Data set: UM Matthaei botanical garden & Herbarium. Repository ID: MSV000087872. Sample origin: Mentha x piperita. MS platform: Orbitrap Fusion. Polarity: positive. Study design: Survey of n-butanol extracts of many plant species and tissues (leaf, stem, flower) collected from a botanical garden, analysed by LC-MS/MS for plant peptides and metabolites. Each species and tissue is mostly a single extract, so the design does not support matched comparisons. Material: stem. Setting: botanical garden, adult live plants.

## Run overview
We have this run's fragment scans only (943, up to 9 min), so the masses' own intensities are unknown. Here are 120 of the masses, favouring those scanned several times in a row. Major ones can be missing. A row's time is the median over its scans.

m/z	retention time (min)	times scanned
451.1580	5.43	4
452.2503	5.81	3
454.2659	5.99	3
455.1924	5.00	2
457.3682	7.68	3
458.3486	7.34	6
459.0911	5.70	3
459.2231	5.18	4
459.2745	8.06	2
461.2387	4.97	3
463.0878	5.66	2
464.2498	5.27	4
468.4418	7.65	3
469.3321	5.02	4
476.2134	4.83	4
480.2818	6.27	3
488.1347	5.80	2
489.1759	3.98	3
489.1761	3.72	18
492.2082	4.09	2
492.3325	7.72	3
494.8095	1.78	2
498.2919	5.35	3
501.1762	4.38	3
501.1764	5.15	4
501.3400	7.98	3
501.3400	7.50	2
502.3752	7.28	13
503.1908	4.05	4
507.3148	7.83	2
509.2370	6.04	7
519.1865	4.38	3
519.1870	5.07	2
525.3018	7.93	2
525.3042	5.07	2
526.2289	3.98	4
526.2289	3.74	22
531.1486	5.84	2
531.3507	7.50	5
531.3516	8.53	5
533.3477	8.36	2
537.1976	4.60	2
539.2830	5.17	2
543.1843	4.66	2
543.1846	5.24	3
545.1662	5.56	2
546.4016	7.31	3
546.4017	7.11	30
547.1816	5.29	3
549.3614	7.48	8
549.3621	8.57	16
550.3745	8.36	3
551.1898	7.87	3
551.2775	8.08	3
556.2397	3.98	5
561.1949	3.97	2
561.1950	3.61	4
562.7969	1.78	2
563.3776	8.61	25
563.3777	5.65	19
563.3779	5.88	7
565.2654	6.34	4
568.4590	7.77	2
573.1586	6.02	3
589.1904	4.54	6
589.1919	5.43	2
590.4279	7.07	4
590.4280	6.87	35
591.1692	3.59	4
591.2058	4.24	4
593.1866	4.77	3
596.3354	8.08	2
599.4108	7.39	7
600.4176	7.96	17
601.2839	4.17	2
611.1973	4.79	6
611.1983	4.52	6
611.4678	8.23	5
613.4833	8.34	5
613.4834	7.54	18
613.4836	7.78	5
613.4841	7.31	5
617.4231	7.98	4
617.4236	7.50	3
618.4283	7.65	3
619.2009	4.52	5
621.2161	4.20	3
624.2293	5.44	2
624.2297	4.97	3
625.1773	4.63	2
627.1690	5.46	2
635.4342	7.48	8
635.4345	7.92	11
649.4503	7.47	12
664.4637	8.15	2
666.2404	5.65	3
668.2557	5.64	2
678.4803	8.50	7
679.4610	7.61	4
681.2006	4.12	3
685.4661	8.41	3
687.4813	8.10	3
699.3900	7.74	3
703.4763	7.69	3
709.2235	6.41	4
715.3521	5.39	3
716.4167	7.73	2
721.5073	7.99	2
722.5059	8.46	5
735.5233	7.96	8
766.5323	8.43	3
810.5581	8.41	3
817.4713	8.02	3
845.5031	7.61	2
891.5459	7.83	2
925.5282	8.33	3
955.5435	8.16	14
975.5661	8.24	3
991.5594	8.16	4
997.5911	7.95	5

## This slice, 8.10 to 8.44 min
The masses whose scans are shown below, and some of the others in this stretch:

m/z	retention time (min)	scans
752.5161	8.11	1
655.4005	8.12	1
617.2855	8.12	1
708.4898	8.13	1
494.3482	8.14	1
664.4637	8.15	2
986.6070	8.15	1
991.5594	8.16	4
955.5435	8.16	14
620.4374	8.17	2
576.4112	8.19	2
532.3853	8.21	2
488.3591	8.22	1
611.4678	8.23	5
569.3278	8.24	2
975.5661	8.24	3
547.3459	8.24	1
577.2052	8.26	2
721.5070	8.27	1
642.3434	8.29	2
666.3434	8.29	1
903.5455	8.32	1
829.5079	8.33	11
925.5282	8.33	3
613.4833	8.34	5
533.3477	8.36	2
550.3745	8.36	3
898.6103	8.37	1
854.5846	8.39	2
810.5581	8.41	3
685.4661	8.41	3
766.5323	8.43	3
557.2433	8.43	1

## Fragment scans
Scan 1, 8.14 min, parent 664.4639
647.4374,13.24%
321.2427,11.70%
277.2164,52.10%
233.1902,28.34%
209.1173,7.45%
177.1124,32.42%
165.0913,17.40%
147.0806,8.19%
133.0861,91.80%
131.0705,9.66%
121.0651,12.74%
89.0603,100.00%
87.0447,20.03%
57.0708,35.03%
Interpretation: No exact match. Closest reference: Nonoxynol-9, CCCCCCCCCc1ccc(OCCOCCOCCOCCOCCOCCOCCOCCOCCO)cc1 ([M+NH4]+ 634.4525), shifted by +30.0106 (+CH2O). So [M+NH4]+ of C34H62O11. Treat the relationship as a lead only.
Annotated peaks:
  647.4374: C34H63O11+ loss of NH3
  321.2427: C20H33O3+
  277.2164: C18H29O2+
  209.1173: C12H17O3+
  177.1124: C8H17O4+
  165.0913: C10H13O2+
  147.0806: C10H11O+
  133.0861: C6H13O3+
  131.0705: C6H11O3+
  121.0651: C8H9O+
  89.0603: C4H9O2+
  87.0447: C4H7O2+
  57.0708: C4H9+

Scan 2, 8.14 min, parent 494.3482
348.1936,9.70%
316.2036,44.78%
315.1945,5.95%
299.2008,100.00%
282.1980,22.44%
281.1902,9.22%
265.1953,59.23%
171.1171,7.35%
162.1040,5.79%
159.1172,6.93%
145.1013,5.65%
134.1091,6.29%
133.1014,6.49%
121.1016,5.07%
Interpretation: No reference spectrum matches. No formula scored well. By mass alone: 171.1171 C13H15+, 159.1172 C12H15+, 145.1013 C11H13+, 133.1014 C10H13+, 121.1016 C9H13+.

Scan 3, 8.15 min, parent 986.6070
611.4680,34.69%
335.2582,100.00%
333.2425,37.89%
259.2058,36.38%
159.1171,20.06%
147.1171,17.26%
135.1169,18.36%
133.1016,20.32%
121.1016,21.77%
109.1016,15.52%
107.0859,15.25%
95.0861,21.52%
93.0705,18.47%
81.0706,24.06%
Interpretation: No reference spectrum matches. No formula scored well. By mass alone: 159.1171 C12H15+, 147.1171 C11H15+, 135.1169 C10H15+, 133.1016 C10H13+, 121.1016 C9H13+, 109.1016 C8H13+, 107.0859 C8H11+, 95.0861 C7H11+, 93.0705 C7H9+.

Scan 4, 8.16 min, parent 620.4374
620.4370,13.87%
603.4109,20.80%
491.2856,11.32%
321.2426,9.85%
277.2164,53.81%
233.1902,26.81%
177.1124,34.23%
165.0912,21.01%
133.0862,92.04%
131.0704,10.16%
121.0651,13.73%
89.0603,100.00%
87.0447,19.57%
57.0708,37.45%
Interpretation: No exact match. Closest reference: Nonoxynol-9, CCCCCCCCCc1ccc(OCCOCCOCCOCCOCCOCCOCCOCCOCCO)cc1 ([M+NH4]+ 634.4525), shifted by -14.0157 (-CH2). Ion C32H62NO10+, neutral C32H58O10. Likely change: one CH2 fewer (demethylated form or lower homolog). The link is tentative.
Annotated peaks:
  620.4370: precursor
  603.4109: C32H59O10+ loss of NH3
  491.2856: C24H43O10+
  321.2426: C20H33O3+
  277.2164: C18H29O2+
  233.1902: C16H25O+
  177.1124: C8H17O4+
  165.0912: C10H13O2+
  133.0862: C6H13O3+
  131.0704: C6H11O3+
  121.0651: C8H9O+
  89.0603: C4H9O2+
  87.0447: C4H7O2+
  57.0708: C4H9+

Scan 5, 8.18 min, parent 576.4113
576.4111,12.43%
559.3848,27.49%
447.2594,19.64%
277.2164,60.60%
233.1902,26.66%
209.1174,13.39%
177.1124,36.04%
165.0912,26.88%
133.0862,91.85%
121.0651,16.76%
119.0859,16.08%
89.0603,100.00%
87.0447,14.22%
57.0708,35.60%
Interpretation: Tentatively Anapoe-X-114, CC(C)(C)CC(C)(C)c1ccc(OCCOCCOCCOCCOCCOCCOCCOCCO)cc1 (C30H54O9, [M+NH4]+).
Annotated peaks:
  576.4111: precursor
  559.3848: C30H55O9+ loss of NH3
  447.2594: C22H39O9+
  277.2164: C18H29O2+
  233.1902: C16H25O+
  209.1174: C12H17O3+
  177.1124: C8H17O4+
  165.0912: C10H13O2+
  133.0862: C6H13O3+
  121.0651: C8H9O+
  119.0859: C9H11+
  89.0603: C4H9O2+
  87.0447: C4H7O2+
  57.0708: C4H9+
Possible structures for C30H54O9 [M+NH4]+ (probability):
  0.54 Anapoe-X-114, CC(C)(C)CC(C)(C)c1ccc(OCCOCCOCCOCCOCCOCCOCCOCCO)cc1
  0.11 CCCCCCCCc1ccc(OCCOCCOCCOCCOCCOCCOCCOCCO)cc1
  0.35 other

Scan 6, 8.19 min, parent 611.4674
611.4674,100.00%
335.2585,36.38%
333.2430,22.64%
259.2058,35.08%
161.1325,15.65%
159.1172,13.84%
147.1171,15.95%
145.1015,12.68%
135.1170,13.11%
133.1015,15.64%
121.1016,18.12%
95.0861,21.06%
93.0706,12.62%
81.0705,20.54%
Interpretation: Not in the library, but it fragments like DG 36:6 offset by -2.0157 = -H2. Formula C39H62O5, [M+H]+. Reads as two fewer hydrogens (one more ring or double bond). The scaffold is a hypothesis.
Annotated peaks:
  611.4674: precursor
  335.2585: C21H35O3+
  333.2430: C21H33O3+
  259.2058: C18H27O+
  161.1325: C12H17+
  159.1172: C12H15+
  147.1171: C11H15+
  145.1015: C11H13+
  135.1170: C10H15+
  133.1015: C10H13+
  121.1016: C9H13+
  95.0861: C7H11+
  93.0706: C7H9+
  81.0705: C6H9+

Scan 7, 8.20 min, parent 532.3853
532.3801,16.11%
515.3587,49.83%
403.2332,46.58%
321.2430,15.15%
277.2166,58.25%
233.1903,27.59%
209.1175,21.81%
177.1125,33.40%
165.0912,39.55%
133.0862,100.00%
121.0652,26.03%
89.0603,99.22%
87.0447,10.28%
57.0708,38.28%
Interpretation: [M+NH4]+ of C28H50O8, probably CC(C)(C)CC(C)(C)c1ccc(OCCOCCOCCOCCOCCOCCOCCO)cc1. Likely class: Benzene and substituted derivatives.
Annotated peaks:
  532.3801: precursor
  515.3587: C28H51O8+ loss of NH3
  403.2332: C20H35O8+ (*c1ccc(OCCOCCOCCOCCOCCOCCOCCO)cc1)
  277.2166: C18H29O2+ (*CCOCCOc1ccc(C(C)(C)CC(C)(C)C)cc1)
  233.1903: C16H25O+ (*CCOc1ccc(C(C)(C)CC(C)(C)C)cc1)
  209.1175: C12H17O3+
  165.0912: C10H13O2+
  121.0652: C8H9O+
  87.0447: C4H7O2+
  57.0708: C4H9+ (*C(C)(C)C)
Possible structures for C28H50O8 [M+NH4]+ (probability):
  0.79 CC(C)(C)CC(C)(C)c1ccc(OCCOCCOCCOCCOCCOCCOCCO)cc1
  0.21 other

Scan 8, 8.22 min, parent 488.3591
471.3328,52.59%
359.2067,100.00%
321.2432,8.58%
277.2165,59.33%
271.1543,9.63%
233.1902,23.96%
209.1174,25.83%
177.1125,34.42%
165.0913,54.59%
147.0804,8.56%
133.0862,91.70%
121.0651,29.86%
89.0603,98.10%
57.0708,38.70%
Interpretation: [M+NH4]+ of C26H46O7, probably CC(C)(C)CC(C)(C)c1ccc(OCCOCCOCCOCCOCCOCCO)cc1. Likely class: Benzene and substituted derivatives.
Annotated peaks:
  471.3328: C26H47O7+ loss of NH3
  359.2067: C18H31O7+ (*c1ccc(OCCOCCOCCOCCOCCOCCO)cc1)
  271.1543: C14H23O5+
  233.1902: C16H25O+ (*CCOc1ccc(C(C)(C)CC(C)(C)C)cc1)
  209.1174: C12H17O3+
  165.0913: C10H13O2+
  147.0804: C10H11O+
  121.0651: C8H9O+
  57.0708: C4H9+ (*C(C)(C)C)
Possible structures for C26H46O7 [M+NH4]+ (probability):
  0.71 CC(C)(C)CC(C)(C)c1ccc(OCCOCCOCCOCCOCCOCCO)cc1
  0.29 other

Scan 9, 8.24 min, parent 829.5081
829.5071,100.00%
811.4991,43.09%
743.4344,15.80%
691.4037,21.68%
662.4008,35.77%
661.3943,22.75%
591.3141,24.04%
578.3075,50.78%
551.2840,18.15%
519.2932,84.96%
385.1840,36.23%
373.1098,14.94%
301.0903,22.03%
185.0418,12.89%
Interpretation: Best ion formula, uncertain: C45H74NaO12+. A better scan would help confirm this.
Annotated peaks:
  829.5071: precursor
  811.4991: C45H72NaO11+ loss of H2O
  743.4344: C40H64NaO11+ loss of C5H10O
  691.4037: C36H60NaO11+
  662.4008: C35H59NaO10+•
  591.3141: C30H48NaO10+
  578.3075: C29H47NaO10+•
  551.2840: C27H44NaO10+
  519.2932: C27H44NaO8+
  385.1840: C17H30NaO8+
  301.0903: C11H18NaO8+
  185.0418: C6H10NaO5+

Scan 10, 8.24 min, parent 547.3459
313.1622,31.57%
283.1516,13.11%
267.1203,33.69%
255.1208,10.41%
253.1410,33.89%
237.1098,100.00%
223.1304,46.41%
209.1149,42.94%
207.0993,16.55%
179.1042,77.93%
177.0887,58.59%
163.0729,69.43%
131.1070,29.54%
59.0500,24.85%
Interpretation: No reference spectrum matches. No formula scored well. By mass alone: 131.1070 C7H15O2+.

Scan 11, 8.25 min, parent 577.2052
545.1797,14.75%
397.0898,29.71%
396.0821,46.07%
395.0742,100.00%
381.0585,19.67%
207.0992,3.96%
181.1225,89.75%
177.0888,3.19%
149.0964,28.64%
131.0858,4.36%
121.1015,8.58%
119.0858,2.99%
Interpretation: Ion C30H34NaO10+, likely [M+Na]+ of C30H34O10; structure open.
Annotated peaks:
  545.1797: C29H30NaO9+ loss of CH4O
  397.0898: C19H18NaO8+
  396.0821: C19H17NaO8+•
  395.0742: C19H16NaO8+
  381.0585: C18H14NaO8+
  181.1225: C11H17O2+
  149.0964: C10H13O+
  131.0858: C10H11+
  121.1015: C9H13+

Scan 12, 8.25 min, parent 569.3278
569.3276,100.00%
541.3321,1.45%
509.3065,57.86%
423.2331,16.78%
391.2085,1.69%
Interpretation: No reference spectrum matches. No formula scored well. Mass differences fit C2H4O2 to 509.3065.

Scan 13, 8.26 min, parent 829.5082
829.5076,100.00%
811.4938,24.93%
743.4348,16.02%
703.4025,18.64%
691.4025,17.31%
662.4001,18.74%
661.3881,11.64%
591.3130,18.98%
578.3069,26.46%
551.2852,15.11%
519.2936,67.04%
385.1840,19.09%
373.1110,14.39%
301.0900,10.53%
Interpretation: Best ion formula, uncertain: C45H74NaO12+. A better scan would help confirm this.
Annotated peaks:
  829.5076: precursor
  743.4348: C40H64NaO11+ loss of C5H10O
  703.4025: C37H60NaO11+
  691.4025: C36H60NaO11+
  662.4001: C35H59NaO10+•
  578.3069: C29H47NaO10+•
  519.2936: C27H44NaO8+
  385.1840: C17H30NaO8+
  373.1110: C14H22NaO10+
  301.0900: C11H18NaO8+

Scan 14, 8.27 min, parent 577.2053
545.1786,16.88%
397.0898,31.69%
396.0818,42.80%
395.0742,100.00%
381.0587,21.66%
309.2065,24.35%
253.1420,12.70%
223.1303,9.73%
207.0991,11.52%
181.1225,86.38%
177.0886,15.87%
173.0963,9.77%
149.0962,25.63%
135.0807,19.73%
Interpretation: Ion C30H34NaO10+, likely [M+Na]+ of C30H34O10; structure open.
Annotated peaks:
  545.1786: C29H30NaO9+ loss of CH4O
  397.0898: C19H18NaO8+
  396.0818: C19H17NaO8+•
  395.0742: C19H16NaO8+
  381.0587: C18H14NaO8+
  309.2065: C18H29O4+
  253.1420: C12H22NaO4+
  223.1303: C11H20NaO3+
  207.0991: C10H16NaO3+
  181.1225: C11H17O2+
  177.0886: C9H14NaO2+
  173.0963: C12H13O+
  149.0962: C10H13O+
  135.0807: C9H11O+

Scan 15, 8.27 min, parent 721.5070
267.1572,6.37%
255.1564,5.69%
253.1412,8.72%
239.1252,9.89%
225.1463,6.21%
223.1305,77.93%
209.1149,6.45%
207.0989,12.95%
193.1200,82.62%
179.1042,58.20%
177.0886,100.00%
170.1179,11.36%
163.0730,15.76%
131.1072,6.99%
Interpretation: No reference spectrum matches. No formula scored well. By mass alone: 170.1179 C9H16NO2+, 131.1072 C7H15O2+.

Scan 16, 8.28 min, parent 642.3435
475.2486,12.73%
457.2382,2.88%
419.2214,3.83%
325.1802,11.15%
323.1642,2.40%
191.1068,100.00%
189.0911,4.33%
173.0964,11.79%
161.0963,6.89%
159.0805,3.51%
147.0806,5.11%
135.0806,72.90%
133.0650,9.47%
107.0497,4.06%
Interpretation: [M+NH4]+ of C39H44O7, probably CC(C)(c1ccc(OCC(O)COc2ccc(C(C)(C)c3ccc(OCC4CO4)cc3)cc2)cc1)c1ccc(OCC2CO2)cc1. Likely class: Benzene and substituted derivatives.
Annotated peaks:
  475.2486: C30H35O5+
  325.1802: C21H25O3+
  191.1068: C12H15O2+ (*C(C)(C)c1ccc(OCC2CO2)cc1)
  189.0911: C12H13O2+
  173.0964: C12H13O+
  161.0963: C11H13O+
  147.0806: C10H11O+
  135.0806: C9H11O+
  133.0650: C9H9O+
  107.0497: C7H7O+
Possible structures for C39H44O7 [M+NH4]+ (probability):
  0.70 CC(C)(c1ccc(OCC(O)COc2ccc(C(C)(C)c3ccc(OCC4CO4)cc3)cc2)cc1)c1ccc(OCC2CO2)cc1
  0.30 other

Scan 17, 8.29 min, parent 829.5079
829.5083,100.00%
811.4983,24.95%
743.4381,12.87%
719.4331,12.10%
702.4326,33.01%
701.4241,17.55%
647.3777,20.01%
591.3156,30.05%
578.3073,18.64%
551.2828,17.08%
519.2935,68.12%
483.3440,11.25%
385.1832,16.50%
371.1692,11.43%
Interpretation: Best ion formula, uncertain: C45H74NaO12+. A better scan would help confirm this.
Annotated peaks:
  829.5083: precursor
  811.4983: C45H72NaO11+ loss of H2O
  702.4326: C38H63NaO10+•
  701.4241: C38H62NaO10+
  647.3777: C34H56NaO10+
  578.3073: C29H47NaO10+•
  551.2828: C27H44NaO10+
  519.2935: C27H44NaO8+
  483.3440: C29H48NaO4+
  385.1832: C17H30NaO8+
  371.1692: C16H28NaO8+

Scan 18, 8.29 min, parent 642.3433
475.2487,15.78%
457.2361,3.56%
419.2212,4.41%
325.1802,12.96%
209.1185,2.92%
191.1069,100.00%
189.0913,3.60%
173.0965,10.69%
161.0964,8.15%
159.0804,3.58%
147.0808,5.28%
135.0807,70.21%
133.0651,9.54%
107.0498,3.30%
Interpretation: [M+NH4]+ of C39H44O7, probably CC(C)(c1ccc(OCC(O)COc2ccc(C(C)(C)c3ccc(OCC4CO4)cc3)cc2)cc1)c1ccc(OCC2CO2)cc1. Likely class: Benzene and substituted derivatives.
Annotated peaks:
  475.2487: C30H35O5+
  419.2212: C27H31O4+
  325.1802: C21H25O3+
  191.1069: C12H15O2+ (*C(C)(C)c1ccc(OCC2CO2)cc1)
  173.0965: C12H13O+
  161.0964: C11H13O+
  147.0808: C10H11O+
  135.0807: C9H11O+
  133.0651: C9H9O+
Possible structures for C39H44O7 [M+NH4]+ (probability):
  0.70 CC(C)(c1ccc(OCC(O)COc2ccc(C(C)(C)c3ccc(OCC4CO4)cc3)cc2)cc1)c1ccc(OCC2CO2)cc1
  0.30 other

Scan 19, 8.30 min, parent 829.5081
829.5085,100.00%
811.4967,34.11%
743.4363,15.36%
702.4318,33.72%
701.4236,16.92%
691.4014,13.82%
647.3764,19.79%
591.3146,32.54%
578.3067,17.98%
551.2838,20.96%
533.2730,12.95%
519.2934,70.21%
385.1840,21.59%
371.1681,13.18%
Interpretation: Best ion formula, uncertain: C45H74NaO12+. A better scan would help confirm this.
Annotated peaks:
  829.5085: precursor
  811.4967: C45H72NaO11+ loss of H2O
  702.4318: C38H63NaO10+•
  701.4236: C38H62NaO10+
  647.3764: C34H56NaO10+
  591.3146: C30H48NaO10+
  578.3067: C29H47NaO10+•
  551.2838: C27H44NaO10+
  533.2730: C27H42NaO9+
  519.2934: C27H44NaO8+
  385.1840: C17H30NaO8+
  371.1681: C16H28NaO8+

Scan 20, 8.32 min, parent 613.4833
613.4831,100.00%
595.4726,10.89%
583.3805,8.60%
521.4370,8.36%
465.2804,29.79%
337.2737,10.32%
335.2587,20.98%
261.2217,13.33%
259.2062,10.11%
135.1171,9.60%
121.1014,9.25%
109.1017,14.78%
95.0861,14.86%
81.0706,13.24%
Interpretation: Composition C39H65O5+; not identified further. Likely class: Glycerolipids.
Annotated peaks:
  613.4831: precursor
  595.4726: C39H63O4+ loss of H2O
  521.4370: C36H57O2+ loss of C3H8O3
  337.2737: C21H37O3+
  335.2587: C21H35O3+
  261.2217: C18H29O+
  259.2062: C18H27O+
  135.1171: C10H15+
  121.1014: C9H13+
  109.1017: C8H13+
  95.0861: C7H11+
  81.0706: C6H9+

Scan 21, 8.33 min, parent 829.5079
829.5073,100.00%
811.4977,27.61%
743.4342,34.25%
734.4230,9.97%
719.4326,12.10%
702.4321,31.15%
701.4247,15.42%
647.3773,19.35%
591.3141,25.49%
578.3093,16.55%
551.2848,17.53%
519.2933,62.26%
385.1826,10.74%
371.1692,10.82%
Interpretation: Best ion formula, uncertain: C45H74NaO12+. A better scan would help confirm this.
Annotated peaks:
  829.5073: precursor
  811.4977: C45H72NaO11+ loss of H2O
  743.4342: C40H64NaO11+ loss of C5H10O
  702.4321: C38H63NaO10+•
  701.4247: C38H62NaO10+
  647.3773: C34H56NaO10+
  591.3141: C30H48NaO10+
  519.2933: C27H44NaO8+
  371.1692: C16H28NaO8+

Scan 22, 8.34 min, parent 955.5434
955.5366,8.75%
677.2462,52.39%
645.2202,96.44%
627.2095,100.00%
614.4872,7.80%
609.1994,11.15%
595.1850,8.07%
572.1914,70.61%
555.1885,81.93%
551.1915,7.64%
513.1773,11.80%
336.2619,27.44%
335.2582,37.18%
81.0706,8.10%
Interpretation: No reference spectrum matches. No formula scored well. By mass alone: 81.0706 C6H9+.

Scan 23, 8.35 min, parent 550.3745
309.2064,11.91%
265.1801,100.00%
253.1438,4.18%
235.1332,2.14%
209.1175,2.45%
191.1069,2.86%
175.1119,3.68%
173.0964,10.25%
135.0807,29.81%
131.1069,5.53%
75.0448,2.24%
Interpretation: Composition C31H52NO7+; not identified further. Likely class: Benzene and substituted derivatives.
Annotated peaks:
  309.2064: C18H29O4+
  265.1801: C16H25O3+
  253.1438: C14H21O4+
  173.0964: C12H13O+
  135.0807: C9H11O+
  131.1069: C7H15O2+

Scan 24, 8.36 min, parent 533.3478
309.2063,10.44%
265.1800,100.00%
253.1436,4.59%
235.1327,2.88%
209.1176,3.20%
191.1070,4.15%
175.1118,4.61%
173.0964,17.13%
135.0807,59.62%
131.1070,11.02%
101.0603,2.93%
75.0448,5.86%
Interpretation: [M+H]+ of C31H48O7, probably CCCCOCCOCC(O)COc1ccc(C(C)(C)c2ccc(OCC(O)COCCCC)cc2)cc1. Likely class: Benzene and substituted derivatives.
Annotated peaks:
  309.2063: C18H29O4+ (*C(C)(C)c1ccc(OCC(O)COCCOCCCC)cc1)
  265.1800: C16H25O3+ (*C(C)(C)c1ccc(OCC(O)COCCCC)cc1)
  253.1436: C14H21O4+
  191.1070: C12H15O2+
  175.1118: C12H15O+
  173.0964: C12H13O+
  135.0807: C9H11O+
  131.1070: C7H15O2+
  75.0448: C3H7O2+
Possible structures for C31H48O7 [M+H]+ (probability):
  0.74 CCCCOCCOCC(O)COc1ccc(C(C)(C)c2ccc(OCC(O)COCCCC)cc2)cc1
  0.26 other

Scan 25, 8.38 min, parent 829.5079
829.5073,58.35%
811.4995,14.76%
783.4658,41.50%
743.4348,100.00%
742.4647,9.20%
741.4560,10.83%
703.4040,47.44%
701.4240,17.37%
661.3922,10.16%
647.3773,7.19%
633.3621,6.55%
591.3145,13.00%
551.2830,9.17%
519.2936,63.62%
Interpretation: Best ion formula, uncertain: C45H74NaO12+. A better scan would help confirm this.
Annotated peaks:
  829.5073: precursor
  811.4995: C45H72NaO11+ loss of H2O
  783.4658: C43H68NaO11+ loss of C2H6O
  743.4348: C40H64NaO11+ loss of C5H10O
  741.4560: C41H66NaO10+ loss of C4H8O2
  703.4040: C37H60NaO11+
  701.4240: C38H62NaO10+
  661.3922: C35H58NaO10+
  647.3773: C34H56NaO10+
  633.3621: C33H54NaO10+
  591.3145: C30H48NaO10+
  551.2830: C27H44NaO10+
  519.2936: C27H44NaO8+

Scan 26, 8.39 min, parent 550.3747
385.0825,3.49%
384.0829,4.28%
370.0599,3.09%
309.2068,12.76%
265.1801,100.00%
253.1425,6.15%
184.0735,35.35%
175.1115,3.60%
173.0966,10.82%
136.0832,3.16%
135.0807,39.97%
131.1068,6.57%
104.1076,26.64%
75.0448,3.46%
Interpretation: Elutes with scan 24, and together they fit one molecule, C31H48O7, as [M+H]+ there and [M+NH4]+ here. Going by this scan only: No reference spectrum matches. Formula candidates: C31H52NO7+, score 0.76. Under C31H52NO7+: fragments: 309.2068 C18H29O4+, 265.1801 C16H25O3+, 173.0966 C12H13O+, 135.0807 C9H11O+, 131.1068 C7H15O2+, 104.1076 C5H14NO+.

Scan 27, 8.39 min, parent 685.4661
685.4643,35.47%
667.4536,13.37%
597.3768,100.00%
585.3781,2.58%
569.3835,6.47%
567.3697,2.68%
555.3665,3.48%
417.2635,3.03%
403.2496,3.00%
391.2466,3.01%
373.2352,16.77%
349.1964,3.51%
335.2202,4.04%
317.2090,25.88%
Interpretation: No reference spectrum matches. Formula candidates: C39H66NaO8+, score 0.81. If right, neutral C39H66O8, [M+Na]+. Under C39H66NaO8+: fragments: 667.4536 C39H64NaO7+, 597.3768 C34H54NaO7+, 569.3835 C33H54NaO6+, 373.2352 C21H34NaO4+, 335.2202 C18H32NaO4+, 317.2090 C18H30NaO3+.

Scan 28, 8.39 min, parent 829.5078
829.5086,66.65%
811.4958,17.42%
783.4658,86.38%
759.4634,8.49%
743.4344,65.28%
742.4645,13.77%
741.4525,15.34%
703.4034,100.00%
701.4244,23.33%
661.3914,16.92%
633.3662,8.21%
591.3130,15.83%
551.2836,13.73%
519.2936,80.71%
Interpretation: Best ion formula, uncertain: C45H74NaO12+. A better scan would help confirm this.
Annotated peaks:
  829.5086: precursor
  811.4958: C45H72NaO11+ loss of H2O
  783.4658: C43H68NaO11+ loss of C2H6O
  743.4344: C40H64NaO11+ loss of C5H10O
  703.4034: C37H60NaO11+
  701.4244: C38H62NaO10+
  661.3914: C35H58NaO10+
  633.3662: C35H53O10+
  551.2836: C27H44NaO10+
  519.2936: C27H44NaO8+

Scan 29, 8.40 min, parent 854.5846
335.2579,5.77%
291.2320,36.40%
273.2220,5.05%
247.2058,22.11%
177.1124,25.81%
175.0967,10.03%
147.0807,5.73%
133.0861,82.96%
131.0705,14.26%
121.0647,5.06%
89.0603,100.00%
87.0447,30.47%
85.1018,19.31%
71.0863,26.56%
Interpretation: Tentatively CCCCCCCCCc1ccc(OCCOCCOCCOCCOCCOCCOCCOCCOCCOCCOCCOCCOCCOCCO)cc1 or a related isomer (C43H80O15, [M+NH4]+). Likely class: Phenol ethers.
Annotated peaks:
  335.2579: C21H35O3+
  291.2320: C19H31O2+
  273.2220: C19H29O+
  247.2058: C17H27O+
  177.1124: C8H17O4+
  175.0967: C8H15O4+
  147.0807: C10H11O+
  133.0861: C6H13O3+
  131.0705: C6H11O3+
  121.0647: C8H9O+
  89.0603: C4H9O2+
  87.0447: C4H7O2+
  85.1018: C6H13+
  71.0863: C5H11+
Possible structures for C43H80O15 [M+NH4]+ (probability):
  0.33 CCCCCCCCCc1ccc(OCCOCCOCCOCCOCCOCCOCCOCCOCCOCCOCCOCCOCCOCCO)cc1
  0.06 CCC(C)CCC(CC)c1ccc(OCCOCCOCCOCCOCCOCCOCCOCCOCCOCCOCCOCCOCCOCCO)cc1
  0.04 CCCCCCC(C)(C)c1ccc(OCCOCCOCCOCCOCCOCCOCCOCCOCCOCCOCCOCCOCCOCCO)cc1
  0.57 other

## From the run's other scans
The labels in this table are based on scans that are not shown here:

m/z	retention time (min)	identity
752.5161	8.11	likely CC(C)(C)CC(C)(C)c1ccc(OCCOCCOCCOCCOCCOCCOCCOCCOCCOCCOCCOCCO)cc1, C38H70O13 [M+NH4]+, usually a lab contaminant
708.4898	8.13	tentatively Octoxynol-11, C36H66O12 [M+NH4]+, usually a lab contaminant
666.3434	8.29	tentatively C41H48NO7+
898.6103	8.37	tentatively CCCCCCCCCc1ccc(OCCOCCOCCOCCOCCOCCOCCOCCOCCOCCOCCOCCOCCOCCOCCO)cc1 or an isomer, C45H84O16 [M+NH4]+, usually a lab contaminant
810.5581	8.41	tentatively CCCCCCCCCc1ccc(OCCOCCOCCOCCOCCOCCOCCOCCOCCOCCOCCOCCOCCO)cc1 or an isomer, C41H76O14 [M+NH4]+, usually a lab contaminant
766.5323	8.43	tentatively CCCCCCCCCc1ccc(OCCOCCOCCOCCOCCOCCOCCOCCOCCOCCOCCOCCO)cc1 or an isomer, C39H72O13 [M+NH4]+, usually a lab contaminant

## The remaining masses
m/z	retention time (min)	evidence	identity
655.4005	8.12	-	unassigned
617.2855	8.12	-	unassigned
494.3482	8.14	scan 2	unassigned
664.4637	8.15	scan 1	probably C34H62O11 [M+NH4]+, in a PEG-type series, so probably a contaminant
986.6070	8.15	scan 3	unassigned
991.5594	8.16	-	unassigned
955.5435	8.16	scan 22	unassigned
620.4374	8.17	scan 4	probably C32H58O10 [M+NH4]+, in a PEG-type series, so probably a contaminant
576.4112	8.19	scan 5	tentatively Anapoe-X-114, C30H54O9 [M+NH4]+, usually a lab contaminant
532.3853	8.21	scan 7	likely CC(C)(C)CC(C)(C)c1ccc(OCCOCCOCCOCCOCCOCCOCCO)cc1, C28H50O8 [M+NH4]+, usually a lab contaminant
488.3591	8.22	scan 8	likely CC(C)(C)CC(C)(C)c1ccc(OCCOCCOCCOCCOCCOCCO)cc1, C26H46O7 [M+NH4]+, usually a lab contaminant
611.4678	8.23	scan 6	probably C39H62O5 [M+H]+
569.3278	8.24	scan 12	unassigned
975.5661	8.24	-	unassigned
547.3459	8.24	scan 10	unassigned
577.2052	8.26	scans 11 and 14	probably C30H34O10 [M+Na]+
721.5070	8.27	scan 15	unassigned
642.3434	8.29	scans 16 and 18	likely CC(C)(c1ccc(OCC(O)COc2ccc(C(C)(C)c3ccc(OCC4CO4)cc3)cc2)cc1)c1ccc(OCC2CO2)cc1, C39H44O7 [M+NH4]+, usually a lab contaminant
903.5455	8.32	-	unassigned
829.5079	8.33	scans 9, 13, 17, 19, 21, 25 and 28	tentatively C45H74NaO12+
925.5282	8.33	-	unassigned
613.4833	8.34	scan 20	C39H65O5+
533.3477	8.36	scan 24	likely CCCCOCCOCC(O)COc1ccc(C(C)(C)c2ccc(OCC(O)COCCCC)cc2)cc1, C31H48O7 [M+H]+, usually a lab contaminant
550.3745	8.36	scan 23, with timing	probably [M+NH4]+ of the molecule that gives 533.3477 (C31H48O7), usually a lab contaminant
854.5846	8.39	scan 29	tentatively CCCCCCCCCc1ccc(OCCOCCOCCOCCOCCOCCOCCOCCOCCOCCOCCOCCOCCOCCO)cc1 or an isomer, C43H80O15 [M+NH4]+, usually a lab contaminant
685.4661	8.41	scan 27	unassigned
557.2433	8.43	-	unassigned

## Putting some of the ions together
- At 8.36 min, 2 masses probably come from one molecule, likely CCCCOCCOCC(O)COc1ccc(C(C)(C)c2ccc(OCC(O)COCCCC)cc2)cc1 (C31H48O7), usually a lab contaminant: 533.3477 [M+H]+ and 550.3745 [M+NH4]+.